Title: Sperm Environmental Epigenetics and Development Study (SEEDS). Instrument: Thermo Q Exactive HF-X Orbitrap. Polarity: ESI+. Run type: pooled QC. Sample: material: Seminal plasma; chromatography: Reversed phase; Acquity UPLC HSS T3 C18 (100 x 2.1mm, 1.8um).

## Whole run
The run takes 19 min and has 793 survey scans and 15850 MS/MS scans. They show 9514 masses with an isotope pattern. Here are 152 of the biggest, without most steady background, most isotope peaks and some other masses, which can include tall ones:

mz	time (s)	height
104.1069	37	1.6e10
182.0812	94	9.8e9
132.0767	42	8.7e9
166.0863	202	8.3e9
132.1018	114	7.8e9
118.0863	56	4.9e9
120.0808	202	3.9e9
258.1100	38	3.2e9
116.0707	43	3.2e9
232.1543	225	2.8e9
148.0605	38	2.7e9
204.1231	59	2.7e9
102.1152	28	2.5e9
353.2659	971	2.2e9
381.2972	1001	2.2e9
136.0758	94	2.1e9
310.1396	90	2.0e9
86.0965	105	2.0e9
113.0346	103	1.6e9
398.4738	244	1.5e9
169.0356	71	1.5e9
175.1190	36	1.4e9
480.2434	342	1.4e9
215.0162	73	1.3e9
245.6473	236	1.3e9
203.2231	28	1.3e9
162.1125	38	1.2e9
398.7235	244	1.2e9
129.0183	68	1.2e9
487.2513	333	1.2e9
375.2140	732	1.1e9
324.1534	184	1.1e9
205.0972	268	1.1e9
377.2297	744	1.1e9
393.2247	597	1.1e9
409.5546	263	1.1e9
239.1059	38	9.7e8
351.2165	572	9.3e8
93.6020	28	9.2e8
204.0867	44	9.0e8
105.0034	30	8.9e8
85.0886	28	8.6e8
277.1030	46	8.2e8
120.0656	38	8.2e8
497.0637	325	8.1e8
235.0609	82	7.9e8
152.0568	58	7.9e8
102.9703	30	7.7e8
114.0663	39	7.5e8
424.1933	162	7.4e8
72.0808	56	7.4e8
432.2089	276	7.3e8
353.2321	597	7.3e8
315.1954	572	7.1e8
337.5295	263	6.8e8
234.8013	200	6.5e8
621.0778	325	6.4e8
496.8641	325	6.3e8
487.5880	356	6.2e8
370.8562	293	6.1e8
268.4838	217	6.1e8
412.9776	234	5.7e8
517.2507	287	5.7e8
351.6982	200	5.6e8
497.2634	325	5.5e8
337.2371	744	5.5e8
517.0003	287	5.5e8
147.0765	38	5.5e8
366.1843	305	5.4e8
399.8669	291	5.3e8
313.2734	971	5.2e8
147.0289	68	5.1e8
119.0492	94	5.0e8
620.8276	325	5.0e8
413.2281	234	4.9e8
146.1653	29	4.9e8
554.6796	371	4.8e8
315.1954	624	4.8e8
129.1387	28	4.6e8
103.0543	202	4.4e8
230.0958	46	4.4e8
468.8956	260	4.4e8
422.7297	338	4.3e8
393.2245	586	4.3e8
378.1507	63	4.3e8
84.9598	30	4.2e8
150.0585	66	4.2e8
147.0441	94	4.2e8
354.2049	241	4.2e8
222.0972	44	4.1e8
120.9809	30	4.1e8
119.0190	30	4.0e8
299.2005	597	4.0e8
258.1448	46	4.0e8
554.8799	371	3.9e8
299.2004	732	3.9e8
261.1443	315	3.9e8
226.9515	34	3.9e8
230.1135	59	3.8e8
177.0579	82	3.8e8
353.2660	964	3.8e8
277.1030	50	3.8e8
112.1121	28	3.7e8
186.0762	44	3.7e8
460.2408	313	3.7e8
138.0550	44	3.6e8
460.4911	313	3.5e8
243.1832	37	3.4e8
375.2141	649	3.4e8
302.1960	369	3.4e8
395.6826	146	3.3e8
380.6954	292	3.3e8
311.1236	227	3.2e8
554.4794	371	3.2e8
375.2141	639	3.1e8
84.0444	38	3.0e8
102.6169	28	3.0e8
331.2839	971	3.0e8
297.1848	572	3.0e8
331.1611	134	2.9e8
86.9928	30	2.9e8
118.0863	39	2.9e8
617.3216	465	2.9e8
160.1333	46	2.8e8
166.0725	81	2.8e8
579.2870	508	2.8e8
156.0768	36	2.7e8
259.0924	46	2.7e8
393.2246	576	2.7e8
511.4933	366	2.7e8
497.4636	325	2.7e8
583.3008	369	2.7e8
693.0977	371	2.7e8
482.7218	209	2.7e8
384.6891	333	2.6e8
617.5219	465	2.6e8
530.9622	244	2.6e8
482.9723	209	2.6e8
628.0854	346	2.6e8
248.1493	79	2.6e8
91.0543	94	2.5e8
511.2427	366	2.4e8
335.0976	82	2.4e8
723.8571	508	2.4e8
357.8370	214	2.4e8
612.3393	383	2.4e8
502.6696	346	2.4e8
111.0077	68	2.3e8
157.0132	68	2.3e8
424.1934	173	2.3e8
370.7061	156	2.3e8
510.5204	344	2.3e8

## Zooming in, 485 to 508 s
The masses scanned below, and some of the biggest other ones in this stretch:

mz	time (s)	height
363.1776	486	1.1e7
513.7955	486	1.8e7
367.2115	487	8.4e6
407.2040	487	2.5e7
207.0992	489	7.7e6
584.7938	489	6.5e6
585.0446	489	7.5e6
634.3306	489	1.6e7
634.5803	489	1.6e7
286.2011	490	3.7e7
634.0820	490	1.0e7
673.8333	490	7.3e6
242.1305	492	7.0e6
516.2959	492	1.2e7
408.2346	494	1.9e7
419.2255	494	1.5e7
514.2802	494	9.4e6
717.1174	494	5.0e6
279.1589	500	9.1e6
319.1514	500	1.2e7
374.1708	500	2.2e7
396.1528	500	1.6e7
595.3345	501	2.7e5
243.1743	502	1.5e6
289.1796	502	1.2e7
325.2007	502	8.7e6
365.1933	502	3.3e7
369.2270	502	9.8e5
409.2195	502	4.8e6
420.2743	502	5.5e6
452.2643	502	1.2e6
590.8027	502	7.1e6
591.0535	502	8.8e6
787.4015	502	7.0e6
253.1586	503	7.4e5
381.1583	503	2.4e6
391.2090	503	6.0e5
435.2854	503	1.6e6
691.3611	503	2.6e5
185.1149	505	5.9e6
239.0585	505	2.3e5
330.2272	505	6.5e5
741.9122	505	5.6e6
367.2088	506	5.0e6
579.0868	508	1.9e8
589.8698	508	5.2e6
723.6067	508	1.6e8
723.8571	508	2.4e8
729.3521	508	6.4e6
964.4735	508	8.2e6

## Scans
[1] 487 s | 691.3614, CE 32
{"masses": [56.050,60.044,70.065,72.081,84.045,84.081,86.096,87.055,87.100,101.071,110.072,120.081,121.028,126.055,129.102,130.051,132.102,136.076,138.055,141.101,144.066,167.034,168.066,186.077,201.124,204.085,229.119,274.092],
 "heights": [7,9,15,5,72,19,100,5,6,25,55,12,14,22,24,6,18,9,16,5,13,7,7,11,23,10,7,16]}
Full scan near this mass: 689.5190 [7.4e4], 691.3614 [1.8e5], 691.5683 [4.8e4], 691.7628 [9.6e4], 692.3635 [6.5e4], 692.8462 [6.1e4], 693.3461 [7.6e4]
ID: Low-mass fragments fit 168.066 C8H10NO3+, 144.066 C6H10NO3+, 138.055 C7H8NO2+, 136.076 C8H10NO+, 132.102 C6H14NO2+, 129.102 C6H13N2O+, 126.055 C6H8NO2+, 121.028 C7H5O2+, 120.081 C8H10N+, 110.072 C5H8N3+, 101.071 C4H9N2O+, 87.055 C3H7N2O+, 86.096 C5H12N+, 84.081 C5H10N+, 84.045 C4H6NO+, 72.081 C4H10N+, 70.065 C4H8N+, 60.044 C2H6NO+, 56.050 C3H6N+. Possible markers: 110.072 (histidine immonium), 86.096 (leucine or isoleucine immonium), 84.081 (lysine or pipecolate immonium). Formula: undetermined. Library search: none.

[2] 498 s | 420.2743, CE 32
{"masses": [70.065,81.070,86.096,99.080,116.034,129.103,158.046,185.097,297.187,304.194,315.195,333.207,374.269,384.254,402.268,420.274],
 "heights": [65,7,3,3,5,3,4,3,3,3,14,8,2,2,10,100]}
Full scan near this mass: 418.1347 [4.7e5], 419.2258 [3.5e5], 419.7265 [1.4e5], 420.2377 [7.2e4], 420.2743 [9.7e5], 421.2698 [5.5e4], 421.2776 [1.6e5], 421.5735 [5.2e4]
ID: Tentative composition C24H38NO5+. Confidence 0.51.
Assigned peaks: 70.065 C4H8N+; 81.070 C6H9+; 86.096 C5H12N+; 99.080 C6H11O+; 116.034 C4H6NO3+; 158.046 C6H8NO4+; 185.097 C13H13O+; 315.195 C20H27O3+ (C4H11NO2 lost); 333.207 C20H29O4+ (C4H9NO lost); 420.274 C24H38NO5+ precursor

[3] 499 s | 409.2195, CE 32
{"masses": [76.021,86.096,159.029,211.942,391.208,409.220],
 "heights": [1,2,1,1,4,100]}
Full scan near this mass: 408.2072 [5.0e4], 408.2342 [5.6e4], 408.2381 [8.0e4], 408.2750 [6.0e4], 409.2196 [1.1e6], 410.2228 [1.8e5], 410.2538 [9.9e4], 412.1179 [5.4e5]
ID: Low-mass fragments fit 159.029 C6H7O5+, 86.096 C5H12N+. Possible markers: 86.096 (leucine or isoleucine immonium). Ranked ion formulas (unconfirmed): C17H33N2O9+, score 0.15. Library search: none.

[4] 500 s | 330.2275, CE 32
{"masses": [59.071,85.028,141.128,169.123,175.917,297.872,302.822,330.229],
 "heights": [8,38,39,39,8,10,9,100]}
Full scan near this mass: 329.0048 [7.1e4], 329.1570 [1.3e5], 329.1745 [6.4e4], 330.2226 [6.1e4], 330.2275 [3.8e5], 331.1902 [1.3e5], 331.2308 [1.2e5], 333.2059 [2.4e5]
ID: Ion formula C17H32NO5+; adduct and structure open. Confidence 0.95.
Assigned peaks: 85.028 C4H5O2+; 141.128 C9H17O+ (C8H15NO4 lost); 169.123 C10H17O2+ (C7H15NO3 lost); 330.229 C17H32NO5+ precursor

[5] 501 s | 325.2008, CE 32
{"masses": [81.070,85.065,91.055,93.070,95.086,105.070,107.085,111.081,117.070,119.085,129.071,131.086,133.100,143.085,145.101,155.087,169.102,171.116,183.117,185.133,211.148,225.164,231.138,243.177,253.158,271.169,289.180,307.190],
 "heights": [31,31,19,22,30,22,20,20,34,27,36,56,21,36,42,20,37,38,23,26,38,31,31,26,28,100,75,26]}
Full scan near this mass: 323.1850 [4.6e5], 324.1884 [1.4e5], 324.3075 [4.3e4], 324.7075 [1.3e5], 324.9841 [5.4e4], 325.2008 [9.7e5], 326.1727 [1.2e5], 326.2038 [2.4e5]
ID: Level 3: related to the [M+H]+ ion of 16,16-dimethyl Prostaglandin E2, CCCCC(C)(C)C(O)C=CC1C(O)CC(=O)C1CC=CCCCC(=O)O, with -C4H8 (-56.0626 Da). So [M+H]+ of C18H28O5. The scaffold is a hypothesis.
Assigned peaks: 81.070 C6H9+; 91.055 C7H7+; 93.070 C7H9+; 95.086 C7H11+; 105.070 C8H9+; 107.085 C8H11+; 117.070 C9H9+; 119.085 C9H11+; 129.071 C10H9+; 131.086 C10H11+ (C8H18O5 lost); 133.100 C10H13+ (C8H16O5 lost); 143.085 C11H11+; 145.101 C11H13+ (C7H16O5 lost); 169.102 C13H13+; 171.116 C13H15+; 225.164 C17H21+; 271.169 C18H23O2+ (3 H2O lost); 289.180 C18H25O3+ (2 H2O lost); 307.190 C18H27O4+ (H2O lost)

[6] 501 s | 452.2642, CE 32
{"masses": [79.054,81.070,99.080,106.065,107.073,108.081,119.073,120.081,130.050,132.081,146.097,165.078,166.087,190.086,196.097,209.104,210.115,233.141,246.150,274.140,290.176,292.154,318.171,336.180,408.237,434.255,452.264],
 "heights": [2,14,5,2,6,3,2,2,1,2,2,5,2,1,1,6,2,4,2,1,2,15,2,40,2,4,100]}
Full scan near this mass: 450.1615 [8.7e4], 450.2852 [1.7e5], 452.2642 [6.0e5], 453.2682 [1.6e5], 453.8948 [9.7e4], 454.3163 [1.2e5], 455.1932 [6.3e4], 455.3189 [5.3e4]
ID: Tentative composition C24H38NO7+. Confidence 0.81.
Assigned peaks: 81.070 C6H9+; 99.080 C6H11O+; 106.065 C7H8N+; 107.073 C7H9N+•; 108.081 C7H10N+; 120.081 C8H10N+; 132.081 C9H10N+; 146.097 C10H12N+; 165.078 C9H11NO2+•; 166.087 C9H12NO2+; 246.150 C15H20NO2+; 290.176 C17H24NO3+ (C7H14O4 lost); 292.154 C16H22NO4+ (C8H16O3 lost); 336.180 C18H26NO5+ (C6H12O2 lost); 434.255 C24H36NO6+ (H2O lost); 452.264 C24H38NO7+ precursor

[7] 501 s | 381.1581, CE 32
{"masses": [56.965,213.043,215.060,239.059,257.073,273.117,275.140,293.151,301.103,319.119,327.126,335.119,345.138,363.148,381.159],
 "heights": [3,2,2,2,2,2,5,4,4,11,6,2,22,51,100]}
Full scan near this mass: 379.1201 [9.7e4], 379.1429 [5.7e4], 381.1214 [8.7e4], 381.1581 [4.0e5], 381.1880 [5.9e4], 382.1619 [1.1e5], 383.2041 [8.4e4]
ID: Precursor loses H2O to 363.148, 2 H2O to 345.138, 3 H2O to 327.126. Formula: undetermined. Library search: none.

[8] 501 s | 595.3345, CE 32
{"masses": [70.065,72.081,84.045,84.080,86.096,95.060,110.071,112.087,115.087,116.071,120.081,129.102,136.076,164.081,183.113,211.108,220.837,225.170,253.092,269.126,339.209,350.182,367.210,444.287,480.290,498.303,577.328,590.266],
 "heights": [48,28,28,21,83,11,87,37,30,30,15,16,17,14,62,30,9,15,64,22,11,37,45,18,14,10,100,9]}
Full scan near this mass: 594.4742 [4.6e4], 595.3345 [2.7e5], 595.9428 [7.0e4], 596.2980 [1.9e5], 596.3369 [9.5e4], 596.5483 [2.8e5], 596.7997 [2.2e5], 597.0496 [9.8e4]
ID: Low-mass fragments fit 129.102 C6H13N2O+, 120.081 C8H10N+, 116.071 C5H10NO2+, 115.087 C5H11N2O+, 112.087 C5H10N3+, 110.071 C5H8N3+, 86.096 C5H12N+, 84.080 C5H10N+, 84.045 C4H6NO+, 72.081 C4H10N+, 70.065 C4H8N+. Possible markers: 120.081 (phenylalanine immonium), 110.071 (histidine immonium), 86.096 (leucine or isoleucine immonium). Formula: undetermined. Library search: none.

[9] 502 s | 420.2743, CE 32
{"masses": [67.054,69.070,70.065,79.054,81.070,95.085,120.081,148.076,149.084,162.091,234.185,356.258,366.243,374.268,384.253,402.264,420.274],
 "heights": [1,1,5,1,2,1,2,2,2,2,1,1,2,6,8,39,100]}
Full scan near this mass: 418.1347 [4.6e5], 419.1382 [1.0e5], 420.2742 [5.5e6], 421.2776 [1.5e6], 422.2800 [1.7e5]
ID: C24H38NO5+; most likely C24H37NO5 as [M+H]+. No structure assigned. Confidence 0.86.
Possible structures for C24H37NO5 [M+H]+ (probability): Aspochalasin E, CC1=CC2C=C(C)C(C)C3C(CC(C)C)NC(=O)C23C(=O)CC(O)C(O)C(O)CC1 (0.15); other (0.85)
Assigned peaks: 70.065 C4H8N+; 81.070 C6H9+; 148.076 C9H10NO+; 162.091 C10H12NO+; 366.243 C24H32NO2+ (3 H2O lost); 384.253 C24H34NO3+ (2 H2O lost); 402.264 C24H36NO4+ (H2O lost); 420.274 C24H38NO5+ precursor

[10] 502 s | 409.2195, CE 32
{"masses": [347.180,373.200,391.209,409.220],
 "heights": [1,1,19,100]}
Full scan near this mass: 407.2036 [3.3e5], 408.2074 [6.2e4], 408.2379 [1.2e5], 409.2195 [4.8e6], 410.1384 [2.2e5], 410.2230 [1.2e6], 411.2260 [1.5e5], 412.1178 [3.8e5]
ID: C20H34NaO7+; most likely C20H34O7 as [M+Na]+. No structure assigned. Confidence 0.96.
Possible structures for C20H34O7 [M+Na]+ (probability): Rhodojaponin VI, CC1(O)CC23CC(O)C4(O)C(C(O)C(O)C4(C)C)C(C)(O)C2CCC1C3O (0.12); CC(O)CCCC(O)C=CC1C(O)CC(O)C1CC(=O)CCCCC(=O)O (0.11); Kalmitoxin I, CC1(O)CC23C(O)C1CCC2C(C)(O)C1CC(O)C(C)(C)C1(O)C(O)C3O (0.05); other (0.72)
Assigned peaks: 391.209 C20H32NaO6+ (H2O lost); 409.220 C20H34NaO7+ precursor

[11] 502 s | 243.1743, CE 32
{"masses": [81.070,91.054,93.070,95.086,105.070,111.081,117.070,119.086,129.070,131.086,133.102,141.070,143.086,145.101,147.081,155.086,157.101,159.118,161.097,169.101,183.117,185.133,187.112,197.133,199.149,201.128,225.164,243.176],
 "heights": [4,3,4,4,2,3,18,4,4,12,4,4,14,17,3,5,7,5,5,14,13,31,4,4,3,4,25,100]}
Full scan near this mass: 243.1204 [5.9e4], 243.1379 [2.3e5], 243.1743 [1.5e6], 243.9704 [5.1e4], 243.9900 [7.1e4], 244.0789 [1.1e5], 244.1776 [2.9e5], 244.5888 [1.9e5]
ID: Ion formula C17H23O+; adduct and structure open. Confidence 1.00.
Assigned peaks: 81.070 C6H9+ (C11H14O lost); 91.054 C7H7+ (C10H16O lost); 93.070 C7H9+ (C10H14O lost); 95.086 C7H11+ (C10H12O lost); 105.070 C8H9+ (C9H14O lost); 111.081 C7H11O+ (C10H12 lost); 117.070 C9H9+ (C8H14O lost); 119.086 C9H11+ (C8H12O lost); 129.070 C10H9+ (C7H14O lost); 131.086 C10H11+ (C7H12O lost); 133.102 C10H13+ (C7H10O lost); 141.070 C11H9+ (C6H14O lost); 143.086 C11H11+ (C6H12O lost); 145.101 C11H13+ (C6H10O lost); 147.081 C10H11O+ (C7H12 lost); 155.086 C12H11+ (C5H12O lost); 157.101 C12H13+ (C5H10O lost); 159.118 C12H15+ (C5H8O lost); 161.097 C11H13O+ (C6H10 lost); 169.101 C13H13+ (C4H10O lost); 183.117 C14H15+ (C3H8O lost); 185.133 C14H17+ (C3H6O lost); 187.112 C13H15O+ (C4H8 lost); 197.133 C15H17+ (C2H6O lost); 199.149 C15H19+ (C2H4O lost); 201.128 C14H17O+ (C3H6 lost); 225.164 C17H21+ (H2O lost); 243.176 C17H23O+ precursor

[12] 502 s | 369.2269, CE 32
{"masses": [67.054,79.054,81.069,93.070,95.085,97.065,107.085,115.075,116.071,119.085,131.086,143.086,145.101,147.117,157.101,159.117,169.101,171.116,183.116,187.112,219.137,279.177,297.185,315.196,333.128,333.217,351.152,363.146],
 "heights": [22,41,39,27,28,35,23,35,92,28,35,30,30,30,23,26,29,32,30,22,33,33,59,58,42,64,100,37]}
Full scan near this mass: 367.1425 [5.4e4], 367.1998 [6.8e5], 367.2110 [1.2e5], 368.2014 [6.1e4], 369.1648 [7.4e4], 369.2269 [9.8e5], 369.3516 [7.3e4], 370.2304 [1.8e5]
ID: Precursor loses 3 H2O to 315.196. Low-mass fragments fit 169.101 C13H13+, 159.117 C12H15+, 157.101 C12H13+, 147.117 C11H15+, 145.101 C11H13+, 143.086 C11H11+, 119.085 C9H11+, 116.071 C5H10NO2+, 115.075 C6H11O2+, 107.085 C8H11+, 97.065 C6H9O+, 95.085 C7H11+, 93.070 C7H9+, 81.069 C6H9+, 79.054 C6H7+, 67.054 C5H7+. Formula: undetermined. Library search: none.

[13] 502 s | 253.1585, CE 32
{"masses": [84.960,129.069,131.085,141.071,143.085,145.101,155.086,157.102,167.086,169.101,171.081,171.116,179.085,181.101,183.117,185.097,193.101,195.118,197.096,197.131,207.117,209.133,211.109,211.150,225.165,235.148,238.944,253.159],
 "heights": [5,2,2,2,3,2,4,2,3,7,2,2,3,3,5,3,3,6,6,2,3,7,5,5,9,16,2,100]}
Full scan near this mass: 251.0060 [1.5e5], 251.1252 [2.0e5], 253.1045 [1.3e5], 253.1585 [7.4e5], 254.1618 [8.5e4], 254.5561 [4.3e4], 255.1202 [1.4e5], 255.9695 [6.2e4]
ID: Ion formula C18H21O+; adduct and structure open. Confidence 0.99.
Assigned peaks: 129.069 C10H9+ (C8H12O lost); 131.085 C10H11+ (C8H10O lost); 141.071 C11H9+ (C7H12O lost); 143.085 C11H11+ (C7H10O lost); 145.101 C11H13+ (C7H8O lost); 155.086 C12H11+ (C6H10O lost); 157.102 C12H13+ (C6H8O lost); 167.086 C13H11+ (C5H10O lost); 169.101 C13H13+ (C5H8O lost); 171.081 C12H11O+ (C6H10 lost); 171.116 C13H15+ (C5H6O lost); 179.085 C14H11+ (C4H10O lost); 181.101 C14H13+ (C4H8O lost); 183.117 C14H15+ (C4H6O lost); 185.097 C13H13O+ (C5H8 lost); 193.101 C15H13+ (C3H8O lost); 195.118 C15H15+ (C3H6O lost); 197.096 C14H13O+ (C4H8 lost); 207.117 C16H15+ (C2H6O lost); 209.133 C16H17+ (C2H4O lost); 235.148 C18H19+ (H2O lost); 253.159 C18H21O+ precursor

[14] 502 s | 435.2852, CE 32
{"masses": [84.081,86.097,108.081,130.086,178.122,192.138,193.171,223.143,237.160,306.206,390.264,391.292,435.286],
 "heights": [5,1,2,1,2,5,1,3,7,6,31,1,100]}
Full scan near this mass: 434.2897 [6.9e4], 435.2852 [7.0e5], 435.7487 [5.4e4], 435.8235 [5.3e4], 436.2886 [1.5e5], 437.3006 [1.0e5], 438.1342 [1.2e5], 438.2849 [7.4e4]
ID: Tentative composition C24H39N2O5+. Confidence 0.51.
Assigned peaks: 84.081 C5H10N+; 86.097 C5H12N+; 108.081 C7H10N+; 178.122 C11H16NO+; 192.138 C12H18NO+; 237.160 C13H21N2O2+ (C11H18O3 lost); 306.206 C18H28NO3+ (C6H11NO2 lost); 390.264 C23H36NO4+ (CH3NO lost); 435.286 C24H39N2O5+ precursor

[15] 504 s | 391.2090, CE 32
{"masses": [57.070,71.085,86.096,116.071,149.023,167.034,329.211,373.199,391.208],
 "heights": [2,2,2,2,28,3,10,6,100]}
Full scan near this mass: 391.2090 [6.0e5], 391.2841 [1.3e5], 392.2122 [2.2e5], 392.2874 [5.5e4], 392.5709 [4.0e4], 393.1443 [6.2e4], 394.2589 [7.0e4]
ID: Appears at about the same time as scan 10, which has this ion among its fragments, so it may be a piece formed before the scan. Without that clue: Likely Rhomotoxin, CC1(O)CC23CC(O)C4(O)C(C5OC5C4(C)C)C(C)(O)C2CCC1C3O (C20H32O6, [M+Na]+). This scan alone may not settle the call. Confidence 0.78.
Possible structures for C20H32O6 [M+Na]+ (probability): Rhomotoxin, CC1(O)CC23CC(O)C4(O)C(C5OC5C4(C)C)C(C)(O)C2CCC1C3O (0.78); other (0.22)
Assigned peaks: 57.070 C4H9+; 71.085 C5H11+; 149.023 C8H5O3+; 167.034 C8H7O4+; 373.199 C20H30NaO5+ (H2O lost); 391.208 C20H32NaO6+ precursor

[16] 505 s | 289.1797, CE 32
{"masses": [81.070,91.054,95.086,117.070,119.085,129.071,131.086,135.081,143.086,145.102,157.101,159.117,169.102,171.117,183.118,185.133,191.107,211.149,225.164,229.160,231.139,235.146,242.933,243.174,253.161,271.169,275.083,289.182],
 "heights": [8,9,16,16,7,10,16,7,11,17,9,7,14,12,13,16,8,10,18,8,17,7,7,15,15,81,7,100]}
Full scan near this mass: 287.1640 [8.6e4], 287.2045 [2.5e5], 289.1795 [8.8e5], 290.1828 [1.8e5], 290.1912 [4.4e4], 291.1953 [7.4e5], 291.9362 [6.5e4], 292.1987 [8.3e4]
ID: Appears at about the same time as scan 5, and the two masses fit one molecule, C18H28O5, as [M+H]+ there and [M+H-2H2O]+ here. So this ion is probably C18H25O3+.
Assigned peaks: 91.054 C7H7+ (C11H18O3 lost); 95.086 C7H11+ (C11H14O3 lost); 117.070 C9H9+ (C9H16O3 lost); 119.085 C9H11+ (C9H14O3 lost); 129.071 C10H9+ (C8H16O3 lost); 131.086 C10H11+ (C8H14O3 lost); 143.086 C11H11+ (C7H14O3 lost); 145.102 C11H13+ (C7H12O3 lost); 157.101 C12H13+ (C6H12O3 lost); 159.117 C12H15+ (C6H10O3 lost); 169.102 C13H13+ (C5H12O3 lost); 171.117 C13H15+ (C5H10O3 lost); 183.118 C14H15+ (C4H10O3 lost); 185.133 C14H17+ (C4H8O3 lost); 211.149 C16H19+ (C2H6O3 lost); 225.164 C17H21+ (CH2O2 + H2O lost); 243.174 C17H23O+ (CH2O2 lost); 271.169 C18H23O2+ (H2O lost); 289.182 C18H25O3+ precursor

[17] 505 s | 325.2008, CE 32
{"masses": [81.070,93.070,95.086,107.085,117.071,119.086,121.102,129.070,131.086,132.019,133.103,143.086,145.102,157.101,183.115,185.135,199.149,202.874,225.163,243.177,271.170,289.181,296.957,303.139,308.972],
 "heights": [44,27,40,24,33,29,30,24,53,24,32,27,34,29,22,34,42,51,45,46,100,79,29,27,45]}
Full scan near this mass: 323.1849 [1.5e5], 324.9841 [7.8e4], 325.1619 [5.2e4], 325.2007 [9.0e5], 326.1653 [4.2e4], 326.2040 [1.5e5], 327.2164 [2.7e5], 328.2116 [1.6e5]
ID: Ion formula C18H29O5+; adduct and structure open. Confidence 1.00.
Assigned peaks: 81.070 C6H9+; 93.070 C7H9+; 95.086 C7H11+; 107.085 C8H11+; 117.071 C9H9+; 119.086 C9H11+; 121.102 C9H13+; 129.070 C10H9+; 131.086 C10H11+ (C8H18O5 lost); 143.086 C11H11+; 145.102 C11H13+ (C7H16O5 lost); 157.101 C12H13+; 199.149 C15H19+; 225.163 C17H21+; 271.170 C18H23O2+ (3 H2O lost); 289.181 C18H25O3+ (2 H2O lost)

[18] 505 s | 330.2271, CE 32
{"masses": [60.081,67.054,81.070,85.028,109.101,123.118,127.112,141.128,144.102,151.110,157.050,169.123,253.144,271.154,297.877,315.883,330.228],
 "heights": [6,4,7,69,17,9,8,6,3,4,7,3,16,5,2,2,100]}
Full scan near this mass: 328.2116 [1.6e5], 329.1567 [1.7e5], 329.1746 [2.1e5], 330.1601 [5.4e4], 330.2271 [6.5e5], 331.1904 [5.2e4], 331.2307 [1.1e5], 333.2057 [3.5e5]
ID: Lipid: CAR 10:1;O (C17H31NO5, [M+H]+).
Assigned peaks: 60.081 C3H10N+; 67.054 C5H7+; 81.070 C6H9+; 85.028 C4H5O2+; 109.101 C8H13+; 123.118 C9H15+; 127.112 C8H15O+; 141.128 C9H17O+ (C8H15NO4 lost); 144.102 C7H14NO2+ (C10H18O3 lost); 157.050 C7H9O4+ (C10H23NO lost); 169.123 C10H17O2+ (C7H15NO3 lost); 253.144 C14H21O4+; 271.154 C14H23O5+ (C3H9N lost); 330.228 C17H32NO5+ precursor

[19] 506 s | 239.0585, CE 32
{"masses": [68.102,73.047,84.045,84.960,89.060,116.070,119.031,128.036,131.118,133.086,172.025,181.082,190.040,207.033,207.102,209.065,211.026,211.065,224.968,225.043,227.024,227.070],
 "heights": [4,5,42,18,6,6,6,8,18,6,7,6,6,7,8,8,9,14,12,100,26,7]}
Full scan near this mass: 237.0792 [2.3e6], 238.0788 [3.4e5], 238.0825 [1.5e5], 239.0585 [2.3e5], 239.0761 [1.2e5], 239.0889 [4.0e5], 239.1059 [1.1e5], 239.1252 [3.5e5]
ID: Low-mass fragments fit 133.086 C6H13O3+, 89.060 C4H9O2+, 84.045 C4H6NO+. Possible markers: 84.045 (glutamate or glutamine fragment). Formula: undetermined. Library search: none. The spectrum may be mixed.

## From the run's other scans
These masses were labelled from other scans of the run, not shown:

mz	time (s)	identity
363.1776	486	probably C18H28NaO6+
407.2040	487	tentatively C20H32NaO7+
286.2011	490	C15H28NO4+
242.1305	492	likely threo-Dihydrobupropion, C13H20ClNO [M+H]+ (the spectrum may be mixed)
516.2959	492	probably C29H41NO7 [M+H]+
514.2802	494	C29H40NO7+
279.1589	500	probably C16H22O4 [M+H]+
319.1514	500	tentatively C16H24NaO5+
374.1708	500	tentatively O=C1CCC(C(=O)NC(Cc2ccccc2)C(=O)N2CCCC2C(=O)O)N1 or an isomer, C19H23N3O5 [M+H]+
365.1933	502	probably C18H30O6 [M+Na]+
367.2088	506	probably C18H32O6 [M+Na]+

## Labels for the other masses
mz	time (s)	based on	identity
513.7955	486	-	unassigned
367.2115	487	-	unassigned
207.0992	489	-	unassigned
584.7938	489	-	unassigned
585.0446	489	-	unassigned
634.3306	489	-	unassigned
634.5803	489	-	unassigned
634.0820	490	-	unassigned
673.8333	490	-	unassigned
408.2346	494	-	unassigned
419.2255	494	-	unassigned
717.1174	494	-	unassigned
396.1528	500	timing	probably [M+Na]+ of the molecule that gives 374.1708 (C19H23N3O5)
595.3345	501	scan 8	unassigned
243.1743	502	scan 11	C17H23O+
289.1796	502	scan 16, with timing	probably [M+H-2H2O]+ of the molecule that gives 325.2007 (C18H28O5)
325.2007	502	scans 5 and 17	probably C18H28O5 [M+H]+
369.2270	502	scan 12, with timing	probably [M+H]+ of the molecule that gives 391.2090 (likely Rhomotoxin)
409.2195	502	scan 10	probably C20H34O7 [M+Na]+
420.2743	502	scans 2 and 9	probably C24H37NO5 [M+H]+
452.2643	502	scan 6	tentatively C24H38NO7+
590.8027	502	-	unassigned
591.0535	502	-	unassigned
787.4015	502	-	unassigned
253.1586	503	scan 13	C18H21O+
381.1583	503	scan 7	unassigned
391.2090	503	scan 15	likely Rhomotoxin, C20H32O6 [M+Na]+
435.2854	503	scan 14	tentatively C24H39N2O5+
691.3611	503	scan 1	unassigned
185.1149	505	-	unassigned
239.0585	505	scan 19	unassigned
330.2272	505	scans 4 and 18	CAR 10:1;O, C17H31NO5 [M+H]+
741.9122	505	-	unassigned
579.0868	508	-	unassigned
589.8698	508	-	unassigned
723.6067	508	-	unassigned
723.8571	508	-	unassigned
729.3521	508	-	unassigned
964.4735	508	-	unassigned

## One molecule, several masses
- At 500 s, 2 masses probably come from one molecule, tentatively O=C1CCC(C(=O)NC(Cc2ccccc2)C(=O)N2CCCC2C(=O)O)N1 or an isomer (C19H23N3O5): 374.1708 [M+H]+ and 396.1528 [M+Na]+.
- At 502 s, 2 masses probably come from one molecule, C18H28O5: 325.2007 [M+H]+ and 289.1796 [M+H-2H2O]+.
- At 503 s, 2 masses probably come from one molecule, likely Rhomotoxin (C20H32O6): 391.2090 [M+Na]+ and 369.2270 [M+H]+.